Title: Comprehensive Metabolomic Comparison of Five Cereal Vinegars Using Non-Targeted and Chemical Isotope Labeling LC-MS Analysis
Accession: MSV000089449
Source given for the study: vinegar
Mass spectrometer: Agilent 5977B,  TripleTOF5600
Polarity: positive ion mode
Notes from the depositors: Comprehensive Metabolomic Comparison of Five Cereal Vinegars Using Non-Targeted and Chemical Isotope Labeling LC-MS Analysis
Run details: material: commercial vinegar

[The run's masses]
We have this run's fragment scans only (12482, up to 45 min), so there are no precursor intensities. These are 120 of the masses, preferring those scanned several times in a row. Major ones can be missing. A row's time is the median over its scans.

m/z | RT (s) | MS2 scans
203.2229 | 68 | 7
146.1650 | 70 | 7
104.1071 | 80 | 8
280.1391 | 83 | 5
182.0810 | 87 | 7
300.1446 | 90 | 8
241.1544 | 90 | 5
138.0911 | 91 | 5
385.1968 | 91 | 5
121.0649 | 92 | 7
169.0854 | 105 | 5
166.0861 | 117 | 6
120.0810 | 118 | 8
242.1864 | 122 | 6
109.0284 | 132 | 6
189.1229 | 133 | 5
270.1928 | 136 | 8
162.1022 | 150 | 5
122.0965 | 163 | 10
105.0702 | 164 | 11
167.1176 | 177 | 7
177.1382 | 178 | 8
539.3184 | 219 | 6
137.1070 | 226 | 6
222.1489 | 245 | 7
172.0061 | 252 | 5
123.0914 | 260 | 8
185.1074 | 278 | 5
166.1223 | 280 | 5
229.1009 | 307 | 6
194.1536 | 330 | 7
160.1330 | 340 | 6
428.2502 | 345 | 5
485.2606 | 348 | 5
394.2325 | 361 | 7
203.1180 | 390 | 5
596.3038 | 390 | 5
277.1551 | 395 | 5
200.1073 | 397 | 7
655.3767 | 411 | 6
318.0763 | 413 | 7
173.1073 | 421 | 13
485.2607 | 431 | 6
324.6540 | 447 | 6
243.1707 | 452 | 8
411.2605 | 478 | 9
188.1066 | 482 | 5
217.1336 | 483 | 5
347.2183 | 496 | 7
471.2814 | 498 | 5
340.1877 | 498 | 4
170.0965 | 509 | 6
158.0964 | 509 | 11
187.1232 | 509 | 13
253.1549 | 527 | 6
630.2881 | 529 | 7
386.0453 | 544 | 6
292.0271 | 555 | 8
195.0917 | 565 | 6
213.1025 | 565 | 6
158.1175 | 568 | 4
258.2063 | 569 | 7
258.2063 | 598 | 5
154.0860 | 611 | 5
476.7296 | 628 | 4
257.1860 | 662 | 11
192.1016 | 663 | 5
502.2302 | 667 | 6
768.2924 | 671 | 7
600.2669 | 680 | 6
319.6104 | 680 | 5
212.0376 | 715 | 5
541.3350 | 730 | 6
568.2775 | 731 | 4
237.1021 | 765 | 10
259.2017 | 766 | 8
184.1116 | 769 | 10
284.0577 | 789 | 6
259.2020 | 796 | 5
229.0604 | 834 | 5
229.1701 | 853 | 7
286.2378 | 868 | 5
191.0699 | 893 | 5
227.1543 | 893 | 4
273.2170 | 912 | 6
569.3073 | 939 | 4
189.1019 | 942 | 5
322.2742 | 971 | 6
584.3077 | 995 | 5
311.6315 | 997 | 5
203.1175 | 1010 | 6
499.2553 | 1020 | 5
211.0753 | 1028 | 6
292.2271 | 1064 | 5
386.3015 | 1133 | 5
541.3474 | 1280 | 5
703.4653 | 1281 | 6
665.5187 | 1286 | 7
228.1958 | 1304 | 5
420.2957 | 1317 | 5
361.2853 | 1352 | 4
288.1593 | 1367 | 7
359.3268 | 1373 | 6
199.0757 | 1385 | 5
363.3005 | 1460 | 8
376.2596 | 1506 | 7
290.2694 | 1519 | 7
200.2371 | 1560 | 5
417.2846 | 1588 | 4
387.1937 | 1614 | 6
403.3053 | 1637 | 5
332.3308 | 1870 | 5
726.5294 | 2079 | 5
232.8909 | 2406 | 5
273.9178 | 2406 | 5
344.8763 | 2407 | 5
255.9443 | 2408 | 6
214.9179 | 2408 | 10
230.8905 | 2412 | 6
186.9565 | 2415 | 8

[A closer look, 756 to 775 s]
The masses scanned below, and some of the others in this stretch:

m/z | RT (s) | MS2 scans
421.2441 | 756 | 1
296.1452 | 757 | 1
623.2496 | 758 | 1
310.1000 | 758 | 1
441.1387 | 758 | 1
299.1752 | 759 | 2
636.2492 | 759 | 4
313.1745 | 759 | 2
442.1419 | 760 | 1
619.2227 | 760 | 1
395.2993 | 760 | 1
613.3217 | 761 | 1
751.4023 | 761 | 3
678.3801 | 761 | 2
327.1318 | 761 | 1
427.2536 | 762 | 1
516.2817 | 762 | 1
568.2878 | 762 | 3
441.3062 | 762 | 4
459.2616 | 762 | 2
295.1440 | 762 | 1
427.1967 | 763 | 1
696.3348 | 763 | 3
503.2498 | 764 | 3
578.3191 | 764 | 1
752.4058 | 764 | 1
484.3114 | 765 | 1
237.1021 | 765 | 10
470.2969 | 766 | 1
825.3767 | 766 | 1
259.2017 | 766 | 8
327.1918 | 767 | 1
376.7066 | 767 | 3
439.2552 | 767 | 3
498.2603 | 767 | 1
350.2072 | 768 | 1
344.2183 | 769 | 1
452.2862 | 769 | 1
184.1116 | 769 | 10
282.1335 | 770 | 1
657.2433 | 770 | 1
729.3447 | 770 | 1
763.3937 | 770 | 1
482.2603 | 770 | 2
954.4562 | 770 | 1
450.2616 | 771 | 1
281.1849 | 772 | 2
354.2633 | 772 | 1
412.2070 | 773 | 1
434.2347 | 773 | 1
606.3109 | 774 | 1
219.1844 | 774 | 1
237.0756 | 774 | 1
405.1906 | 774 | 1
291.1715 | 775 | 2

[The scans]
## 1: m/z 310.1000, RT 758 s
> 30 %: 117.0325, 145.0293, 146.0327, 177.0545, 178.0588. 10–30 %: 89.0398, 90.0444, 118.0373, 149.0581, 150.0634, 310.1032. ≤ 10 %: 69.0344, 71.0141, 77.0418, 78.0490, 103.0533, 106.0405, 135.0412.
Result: The ion is C15H17O7+. What was isolated is the M+1 isotope of that ion.

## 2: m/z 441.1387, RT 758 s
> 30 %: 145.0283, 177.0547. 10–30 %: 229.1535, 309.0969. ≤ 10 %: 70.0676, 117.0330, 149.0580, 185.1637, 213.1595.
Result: C20H25O11+; most likely C20H26O12 as [M+H-H2O]+. No structure assigned. Confidence 0.77.
Peaks: 309.0969: C15H17O7+ loss of C5H8O4; 177.0547: C10H9O3+; 145.0283: C9H5O2+; 117.0330: C8H5O+
Structure candidates for C20H26O12 [M+H-H2O]+, most likely first: COc1cc(C=CC(=O)OCC2OC(OCC3OC(O)C(O)C3O)C(O)C2O)ccc1O (5%); COc1cc(C=CC(=O)OCC2OC(OC3C(O)OCC(O)C3O)C(O)C2O)ccc1O (4%); 2'-(E)-Feruloyl-3-(arabinosylxylose), COc1cc(C=CC(=O)OC2C(OC3C(O)COC(O)C3O)OC(CO)C2O)ccc1O (4%); something else (87%)

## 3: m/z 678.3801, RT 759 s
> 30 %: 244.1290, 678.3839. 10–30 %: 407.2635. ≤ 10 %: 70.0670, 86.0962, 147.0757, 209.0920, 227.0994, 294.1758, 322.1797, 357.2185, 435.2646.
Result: C32H52N7O9+; most likely C32H51N7O9 as [M+H]+. No structure assigned. Confidence 0.99.
Peaks: 678.3839: C32H52N7O9+ precursor; 357.2185: C21H29N2O3+; 244.1290: C10H18N3O4+; 227.0994: C5H15N4O6+; 209.0920: C10H13N2O3+; 86.0962: C5H12N+

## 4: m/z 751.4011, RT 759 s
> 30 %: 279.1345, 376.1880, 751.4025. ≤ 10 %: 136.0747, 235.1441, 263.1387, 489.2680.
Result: C39H55N6O9+; most likely C39H54N6O9 as [M+H]+. No structure assigned. Confidence 0.96. Class: Polypeptides.
Peaks: 751.4025: C39H55N6O9+ precursor; 376.1880: C19H26N3O5+; 263.1387: C14H19N2O3+; 235.1441: C13H19N2O2+
Structure candidates for C39H54N6O9 [M+H]+, most likely first: CCC(C)C(NC(=O)C(NC(=O)C(N)Cc1ccc(O)cc1)C(C)C)C(=O)N1CCCC1C(=O)N1CCCC1C(=O)NC(Cc1ccc(O)cc1)C(=O)O (in silico) (7%); CC(C)CC(NC(=O)C(NC(=O)C(N)Cc1ccc(O)cc1)C(C)C)C(=O)N1CCCC1C(=O)N1CCCC1C(=O)NC(Cc1ccc(O)cc1)C(=O)O (in silico) (6%); something else (87%)

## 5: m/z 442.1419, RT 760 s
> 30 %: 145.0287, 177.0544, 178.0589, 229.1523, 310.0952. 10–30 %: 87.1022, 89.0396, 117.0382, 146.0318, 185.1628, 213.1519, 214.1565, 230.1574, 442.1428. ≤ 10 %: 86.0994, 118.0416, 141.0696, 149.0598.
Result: The ion is C20H25O11+. What was isolated is the M+1 isotope of that ion.

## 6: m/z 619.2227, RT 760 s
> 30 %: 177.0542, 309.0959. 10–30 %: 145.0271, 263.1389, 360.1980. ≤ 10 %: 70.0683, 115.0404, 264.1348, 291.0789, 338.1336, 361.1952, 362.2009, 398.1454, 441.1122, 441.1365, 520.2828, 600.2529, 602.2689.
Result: The ion is C27H39O16+. Another ion of the same compound would help confirm this. Confidence 0.98.
Peaks: 309.0959: C15H17O7+; 177.0542: C10H9O3+; 115.0404: C5H7O3+

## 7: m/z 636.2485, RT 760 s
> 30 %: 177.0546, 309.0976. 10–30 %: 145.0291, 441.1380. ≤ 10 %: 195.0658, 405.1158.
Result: C27H42NO16+; most likely C27H38O16 as [M+NH4]+. No structure assigned. Confidence 0.98.
Peaks: 441.1380: C20H25O11+ loss of C7H17NO5; 309.0976: C15H17O7+; 195.0658: C10H11O4+; 177.0546: C10H9O3+; 145.0291: C9H5O2+

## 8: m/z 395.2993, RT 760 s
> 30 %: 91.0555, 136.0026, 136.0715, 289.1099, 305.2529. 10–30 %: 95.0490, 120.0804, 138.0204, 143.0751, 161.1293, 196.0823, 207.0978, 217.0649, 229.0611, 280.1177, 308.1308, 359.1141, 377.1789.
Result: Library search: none. No formula scored well. Fragments with one fitting formula: 91.0555 C7H7+. Commonly read as 91.0555 (benzyl or tropylium), though other structures fit.

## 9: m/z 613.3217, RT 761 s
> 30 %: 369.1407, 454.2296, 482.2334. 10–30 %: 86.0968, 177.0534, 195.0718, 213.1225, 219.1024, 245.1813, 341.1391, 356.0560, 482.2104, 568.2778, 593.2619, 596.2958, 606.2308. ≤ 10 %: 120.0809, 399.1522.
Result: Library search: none. Candidate ion formulas, none certain: C32H45N4O8+ 0.29. Mass differences fit NH3 to 596.2958. Fragments with one fitting formula: 120.0809 C8H10N+, 86.0968 C5H12N+.

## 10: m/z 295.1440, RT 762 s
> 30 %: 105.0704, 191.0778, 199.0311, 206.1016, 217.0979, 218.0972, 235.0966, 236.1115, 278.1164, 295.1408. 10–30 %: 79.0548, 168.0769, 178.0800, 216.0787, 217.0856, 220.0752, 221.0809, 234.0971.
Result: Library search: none. No formula scored well. Mass differences fit C6H6 to 217.0979. Fragments with one fitting formula: 105.0704 C8H9+, 79.0548 C6H7+.

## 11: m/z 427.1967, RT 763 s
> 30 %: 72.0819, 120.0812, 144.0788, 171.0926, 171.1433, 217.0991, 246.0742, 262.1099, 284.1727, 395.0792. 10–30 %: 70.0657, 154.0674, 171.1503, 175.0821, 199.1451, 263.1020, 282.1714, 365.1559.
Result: Best ion formula, uncertain: C22H27N4O5+. Confidence 0.57.
Peaks: 263.1020: C13H15N2O4+ loss of C9H12N2O; 262.1099: C14H16NO4+ loss of C8H11N3O; 246.0742: C11H10N4O3+•; 217.0991: C12H13N2O2+; 199.1451: C10H19N2O2+; 175.0821: C5H11N4O3+; 171.1503: C9H19N2O+; 171.0926: C11H11N2+; 120.0812: C8H10N+; 72.0819: C4H10N+; 70.0657: C4H8N+
Structure candidates for C22H26N4O5 [M+H]+, most likely first: Phe-Asn-Phe, NC(=O)CC(NC(=O)C(N)Cc1ccccc1)C(=O)NC(Cc1ccccc1)C(=O)O (29%); Asn-Phe-Phe, NC(=O)CC(N)C(=O)NC(Cc1ccccc1)C(=O)NC(Cc1ccccc1)C(=O)O (10%); something else (61%)

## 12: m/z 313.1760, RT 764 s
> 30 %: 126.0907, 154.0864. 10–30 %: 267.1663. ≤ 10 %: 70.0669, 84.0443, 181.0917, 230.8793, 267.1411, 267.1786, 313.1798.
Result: C15H25N2O5+; most likely C15H24N2O5 as [M+H]+. No structure assigned. Confidence 0.95.
Peaks: 313.1798: C15H25N2O5+ precursor; 154.0864: C8H12NO2+ loss of C7H13NO3; 126.0907: C7H12NO+ loss of C8H13NO4; 84.0443: C4H6NO+

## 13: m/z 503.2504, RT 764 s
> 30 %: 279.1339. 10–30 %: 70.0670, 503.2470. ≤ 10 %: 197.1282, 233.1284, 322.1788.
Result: C25H35N4O7+; most likely C25H34N4O7 as [M+H]+. No structure assigned. Confidence 0.97.
Peaks: 503.2470: C25H35N4O7+ precursor; 279.1339: C14H19N2O4+; 197.1282: C10H17N2O2+
Structure candidates for C25H34N4O7 [M+H]+, most likely first: CCC(C)C(NC(=O)C1CCC(=O)N1)C(=O)N1CCCC1C(=O)NC(Cc1ccc(O)cc1)C(=O)O (in silico) (15%); CC(C)CC(NC(=O)C1CCC(=O)N1)C(=O)N1CCCC1C(=O)NC(Cc1ccc(O)cc1)C(=O)O (in silico) (5%); something else (80%)

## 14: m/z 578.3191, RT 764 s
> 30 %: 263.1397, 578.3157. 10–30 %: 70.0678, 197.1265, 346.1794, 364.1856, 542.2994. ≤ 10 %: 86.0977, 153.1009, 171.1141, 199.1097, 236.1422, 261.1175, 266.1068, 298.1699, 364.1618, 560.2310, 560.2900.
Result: C28H44N5O8+; most likely C28H43N5O8 as [M+H]+. No structure assigned. Confidence 0.94. Class: Polypeptides.
Peaks: 578.3157: C28H44N5O8+ precursor; 542.2994: C28H40N5O6+ loss of 2 H2O; 263.1397: C14H19N2O3+; 199.1097: C9H15N2O3+; 197.1265: C8H15N5O+•; 171.1141: C8H15N2O2+; 86.0977: C5H12N+
Structure candidates for C28H43N5O8 [M+H]+, most likely first: CC(C)CC(N)C(=O)NC(C(=O)NC(C(=O)N1CCCC1C(=O)NC(Cc1ccccc1)C(=O)O)C(C)O)C(C)O (in silico) (15%); CCC(C)C(N)C(=O)NC(C(=O)NC(C(=O)N1CCCC1C(=O)NC(Cc1ccccc1)C(=O)O)C(C)O)C(C)O (in silico) (4%); something else (81%)

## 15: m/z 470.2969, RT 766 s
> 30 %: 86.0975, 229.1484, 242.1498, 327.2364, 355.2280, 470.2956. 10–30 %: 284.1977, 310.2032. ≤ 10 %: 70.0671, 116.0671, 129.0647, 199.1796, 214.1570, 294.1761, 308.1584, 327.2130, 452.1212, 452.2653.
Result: C22H40N5O6+; most likely C22H39N5O6 as [M+H]+. No structure assigned. Confidence 0.95.
Peaks: 470.2956: C22H40N5O6+ precursor; 355.2280: C21H29N3O2+•; 310.2032: C17H28NO4+ loss of C5H12N4O2; 308.1584: C10H22N5O6+ loss of C12H18; 294.1761: C10H24N5O5+ loss of C12H16O; 284.1977: C14H26N3O3+ loss of C8H14N2O3; 242.1498: C11H20N3O3+; 229.1484: C15H19NO+•; 86.0975: C5H12N+

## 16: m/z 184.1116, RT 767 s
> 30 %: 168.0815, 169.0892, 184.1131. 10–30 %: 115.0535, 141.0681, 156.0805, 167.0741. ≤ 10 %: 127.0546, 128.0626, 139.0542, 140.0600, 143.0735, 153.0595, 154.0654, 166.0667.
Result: C13H14N+; most likely C13H13N as [M+H]+. No structure assigned. Confidence 0.97.
Peaks: 184.1131: C13H14N+ precursor; 169.0892: C12H11N+•; 168.0815: C12H10N+ loss of CH4; 156.0805: C11H10N+ loss of C2H4; 154.0654: C11H8N+ loss of C2H6; 139.0542: C11H7+ loss of C2H7N; 127.0546: C10H7+ loss of C3H7N; 115.0535: C9H7+ loss of C4H7N

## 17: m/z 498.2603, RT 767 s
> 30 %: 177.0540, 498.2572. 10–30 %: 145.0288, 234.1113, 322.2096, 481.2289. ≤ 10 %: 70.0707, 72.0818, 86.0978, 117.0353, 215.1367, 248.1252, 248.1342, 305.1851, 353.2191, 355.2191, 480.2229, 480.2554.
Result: Di-feruloyl-spermidine, COc1cc(C=CC(=O)NCCCCNCCCNC(=O)C=Cc2ccc(O)c(OC)c2)ccc1O or a close isomer (C27H35N3O6, [M+H]+). Confidence 0.93.
Peaks: 498.2572: C27H36N3O6+ precursor; 355.2191: C25H27N2+; 353.2191: C19H31NO5+•; 305.1851: C17H25N2O3+ loss of C10H11NO3; 248.1252: C9H18N3O5+; 145.0288: C9H5O2+; 86.0978: C5H12N+; 72.0818: C4H10N+
Structure candidates for C27H35N3O6 [M+H]+, most likely first: Di-feruloyl-spermidine, COc1cc(C=CC(=O)NCCCCNCCCNC(=O)C=Cc2ccc(O)c(OC)c2)ccc1O (40%); COc1cc(C=CC(=O)NCCCN(CCCCN)C(=O)C=Cc2ccc(O)c(OC)c2)ccc1O (14%); COc1cc(C=CC(=O)NCCCCN(CCCN)C(=O)C=Cc2ccc(O)c(OC)c2)ccc1O (10%); something else (36%)

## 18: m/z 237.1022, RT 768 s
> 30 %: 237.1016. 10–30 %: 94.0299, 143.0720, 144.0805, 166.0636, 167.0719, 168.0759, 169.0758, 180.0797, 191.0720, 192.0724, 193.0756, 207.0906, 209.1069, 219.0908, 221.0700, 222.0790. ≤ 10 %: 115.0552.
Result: C15H13N2O+; most likely C15H12N2O as [M+H]+. No structure assigned. Confidence 0.98.
Peaks: 237.1016: C15H13N2O+ precursor; 222.0790: C14H10N2O+•; 221.0700: C14H9N2O+ loss of CH4; 219.0908: C15H11N2+ loss of H2O; 209.1069: C14H13N2+ loss of CO; 193.0756: C13H9N2+ loss of C2H4O; 169.0758: C11H9N2+ loss of C4H4O; 144.0805: C10H10N+ loss of C5H3NO; 115.0552: C9H7+ loss of C6H6N2O; 94.0299: C5H4NO+ loss of C10H9N
Structure candidates for C15H12N2O [M+H]+, most likely first: 7,12-dihydro-6H-indolo[2,3-a]quinolizin-4-one, O=c1cccc2n1CCc1c-2[nH]c2ccccc12 (11%); something else (89%)

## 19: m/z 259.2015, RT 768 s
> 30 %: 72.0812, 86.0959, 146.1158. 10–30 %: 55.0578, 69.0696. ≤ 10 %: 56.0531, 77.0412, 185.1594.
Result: C13H27N2O3+; most likely C13H26N2O3 as [M+H]+. No structure assigned. Confidence 0.99.
Peaks: 86.0959: C5H12N+ loss of C8H15NO3; 72.0812: C4H10N+ loss of C9H17NO3; 69.0696: C5H9+ loss of C8H18N2O3
Structure candidates for C13H26N2O3 [M+H]+, most likely first: CCOC(=O)C(NC(=O)C(N)C(C)CC)C(C)C (in silico) (17%); something else (83%)

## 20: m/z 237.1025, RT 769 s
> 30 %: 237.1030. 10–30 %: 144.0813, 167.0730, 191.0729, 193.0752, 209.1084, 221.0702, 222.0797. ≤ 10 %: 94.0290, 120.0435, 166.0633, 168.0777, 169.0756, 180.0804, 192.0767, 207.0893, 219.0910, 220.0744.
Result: The ion is C15H13N2O+. Confidence 1.00.
Peaks: 237.1030: C15H13N2O+ precursor; 222.0797: C14H10N2O+•; 221.0702: C14H9N2O+ loss of CH4; 219.0910: C15H11N2+ loss of H2O; 209.1084: C14H13N2+ loss of CO; 193.0752: C13H9N2+ loss of C2H4O; 191.0729: C14H9N+•; 180.0804: C13H10N+ loss of C2H3NO; 169.0756: C11H9N2+ loss of C4H4O; 167.0730: C12H9N+•; 144.0813: C10H10N+ loss of C5H3NO; 94.0290: C5H4NO+ loss of C10H9N

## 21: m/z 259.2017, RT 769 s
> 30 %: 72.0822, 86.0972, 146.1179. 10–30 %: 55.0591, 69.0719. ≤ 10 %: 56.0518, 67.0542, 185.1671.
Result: C13H27N2O3+; most likely C13H26N2O3 as [M+H]+. No structure assigned. Confidence 0.99. Class: Carboxylic acids and derivatives.
Peaks: 146.1179: C7H16NO2+ loss of C6H11NO; 86.0972: C5H12N+ loss of C8H15NO3
Structure candidates for C13H26N2O3 [M+H]+, most likely first: CCOC(=O)C(NC(=O)C(N)C(C)CC)C(C)C (in silico) (17%); something else (83%)

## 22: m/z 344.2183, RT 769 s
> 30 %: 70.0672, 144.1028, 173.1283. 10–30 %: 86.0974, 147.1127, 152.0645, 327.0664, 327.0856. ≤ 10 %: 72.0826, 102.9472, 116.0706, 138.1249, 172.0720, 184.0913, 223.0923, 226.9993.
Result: C16H30N3O5+; most likely C16H29N3O5 as [M+H]+. No structure assigned. Confidence 0.91.
Peaks: 173.1283: C8H17N2O2+ loss of C8H13NO3; 172.0720: C6H10N3O3+ loss of C10H20O2; 147.1127: C6H15N2O2+ loss of C10H15NO3; 144.1028: C7H14NO2+; 116.0706: C5H10NO2+; 86.0974: C5H12N+
Structure candidates for C16H29N3O5 [M+H]+, most likely first: CCOC(=O)C1CCCN1C(=O)C(CC(C)C)NC(=O)C(N)CO (in silico) (9%); CCOC(=O)C1CCCN1C(=O)C(NC(=O)C(N)CO)C(C)CC (in silico) (3%); something else (88%)

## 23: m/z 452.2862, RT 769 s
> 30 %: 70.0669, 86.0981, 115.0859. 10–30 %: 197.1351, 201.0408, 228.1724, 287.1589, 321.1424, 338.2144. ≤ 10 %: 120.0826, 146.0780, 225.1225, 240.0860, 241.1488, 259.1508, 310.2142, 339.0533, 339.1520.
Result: The ion is C22H38N5O5+. Another ion of the same compound would help confirm this. Confidence 0.94.
Peaks: 321.1424: C14H19N5O4+•; 310.2142: C16H28N3O3+ loss of C6H10N2O2; 287.1589: C11H21N5O4+•; 201.0408: C9H5N4O2+

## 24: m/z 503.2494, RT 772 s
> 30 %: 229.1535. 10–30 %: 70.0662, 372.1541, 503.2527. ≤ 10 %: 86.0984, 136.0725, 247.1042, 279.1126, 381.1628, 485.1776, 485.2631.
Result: The ion is C25H35N4O7+. A better scan would help confirm this.

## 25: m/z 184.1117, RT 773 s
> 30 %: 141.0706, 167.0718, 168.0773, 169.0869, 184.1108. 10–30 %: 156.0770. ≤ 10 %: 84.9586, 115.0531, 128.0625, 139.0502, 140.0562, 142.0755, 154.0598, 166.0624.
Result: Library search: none. No formula scored well. Fragments with one fitting formula: 141.0706 C11H9+.

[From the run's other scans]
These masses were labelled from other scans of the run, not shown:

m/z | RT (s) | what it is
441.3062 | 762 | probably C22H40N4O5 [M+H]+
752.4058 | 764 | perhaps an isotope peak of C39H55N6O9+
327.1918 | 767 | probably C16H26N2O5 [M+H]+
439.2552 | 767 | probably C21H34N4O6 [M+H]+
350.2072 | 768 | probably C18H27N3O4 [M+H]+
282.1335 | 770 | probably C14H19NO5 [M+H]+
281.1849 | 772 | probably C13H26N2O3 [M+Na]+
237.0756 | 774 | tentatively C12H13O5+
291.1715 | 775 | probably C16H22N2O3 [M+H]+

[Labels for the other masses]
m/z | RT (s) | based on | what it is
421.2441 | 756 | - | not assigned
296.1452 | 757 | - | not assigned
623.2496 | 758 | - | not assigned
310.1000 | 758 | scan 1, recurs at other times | perhaps an isotope peak of C15H17O7+ (perhaps background, or a peak's tail)
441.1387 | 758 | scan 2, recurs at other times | probably C20H26O12 [M+H-H2O]+ (perhaps background, or a peak's tail)
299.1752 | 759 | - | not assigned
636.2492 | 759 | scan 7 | probably C27H38O16 [M+NH4]+
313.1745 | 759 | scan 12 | probably C15H24N2O5 [M+H]+
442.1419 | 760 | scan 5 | perhaps an isotope peak of C20H25O11+
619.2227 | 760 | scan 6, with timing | probably [M+H]+ of the molecule that gives 636.2492 (C27H38O16)
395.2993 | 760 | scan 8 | not assigned
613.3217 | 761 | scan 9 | not assigned
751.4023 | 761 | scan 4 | probably C39H54N6O9 [M+H]+
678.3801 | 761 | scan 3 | probably C32H51N7O9 [M+H]+
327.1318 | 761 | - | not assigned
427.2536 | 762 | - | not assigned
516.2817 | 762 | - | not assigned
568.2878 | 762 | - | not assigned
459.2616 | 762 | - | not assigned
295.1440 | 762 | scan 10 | not assigned
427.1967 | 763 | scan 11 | tentatively C22H27N4O5+
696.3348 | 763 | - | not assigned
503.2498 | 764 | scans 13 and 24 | probably C25H34N4O7 [M+H]+
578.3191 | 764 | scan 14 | probably C28H43N5O8 [M+H]+
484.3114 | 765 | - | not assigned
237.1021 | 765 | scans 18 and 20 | probably C15H12N2O [M+H]+
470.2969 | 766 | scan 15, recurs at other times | probably C22H39N5O6 [M+H]+ (perhaps background, or a peak's tail)
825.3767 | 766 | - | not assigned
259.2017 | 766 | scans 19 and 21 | probably C13H26N2O3 [M+H]+
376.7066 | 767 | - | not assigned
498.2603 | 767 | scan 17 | Di-feruloyl-spermidine or an isomer, C27H35N3O6 [M+H]+
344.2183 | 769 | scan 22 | probably C16H29N3O5 [M+H]+
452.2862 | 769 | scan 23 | probably C22H38N5O5+
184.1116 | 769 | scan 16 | probably C13H13N [M+H]+
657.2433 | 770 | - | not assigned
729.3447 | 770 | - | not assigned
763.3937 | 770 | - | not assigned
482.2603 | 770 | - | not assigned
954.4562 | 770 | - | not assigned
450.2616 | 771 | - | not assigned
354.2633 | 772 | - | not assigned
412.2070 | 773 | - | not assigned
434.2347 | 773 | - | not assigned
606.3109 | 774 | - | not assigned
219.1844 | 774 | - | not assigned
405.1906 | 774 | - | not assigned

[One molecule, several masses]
- At 759 s, 2 masses probably come from one molecule, C27H38O16: 636.2492 [M+NH4]+ and 619.2227 [M+H]+.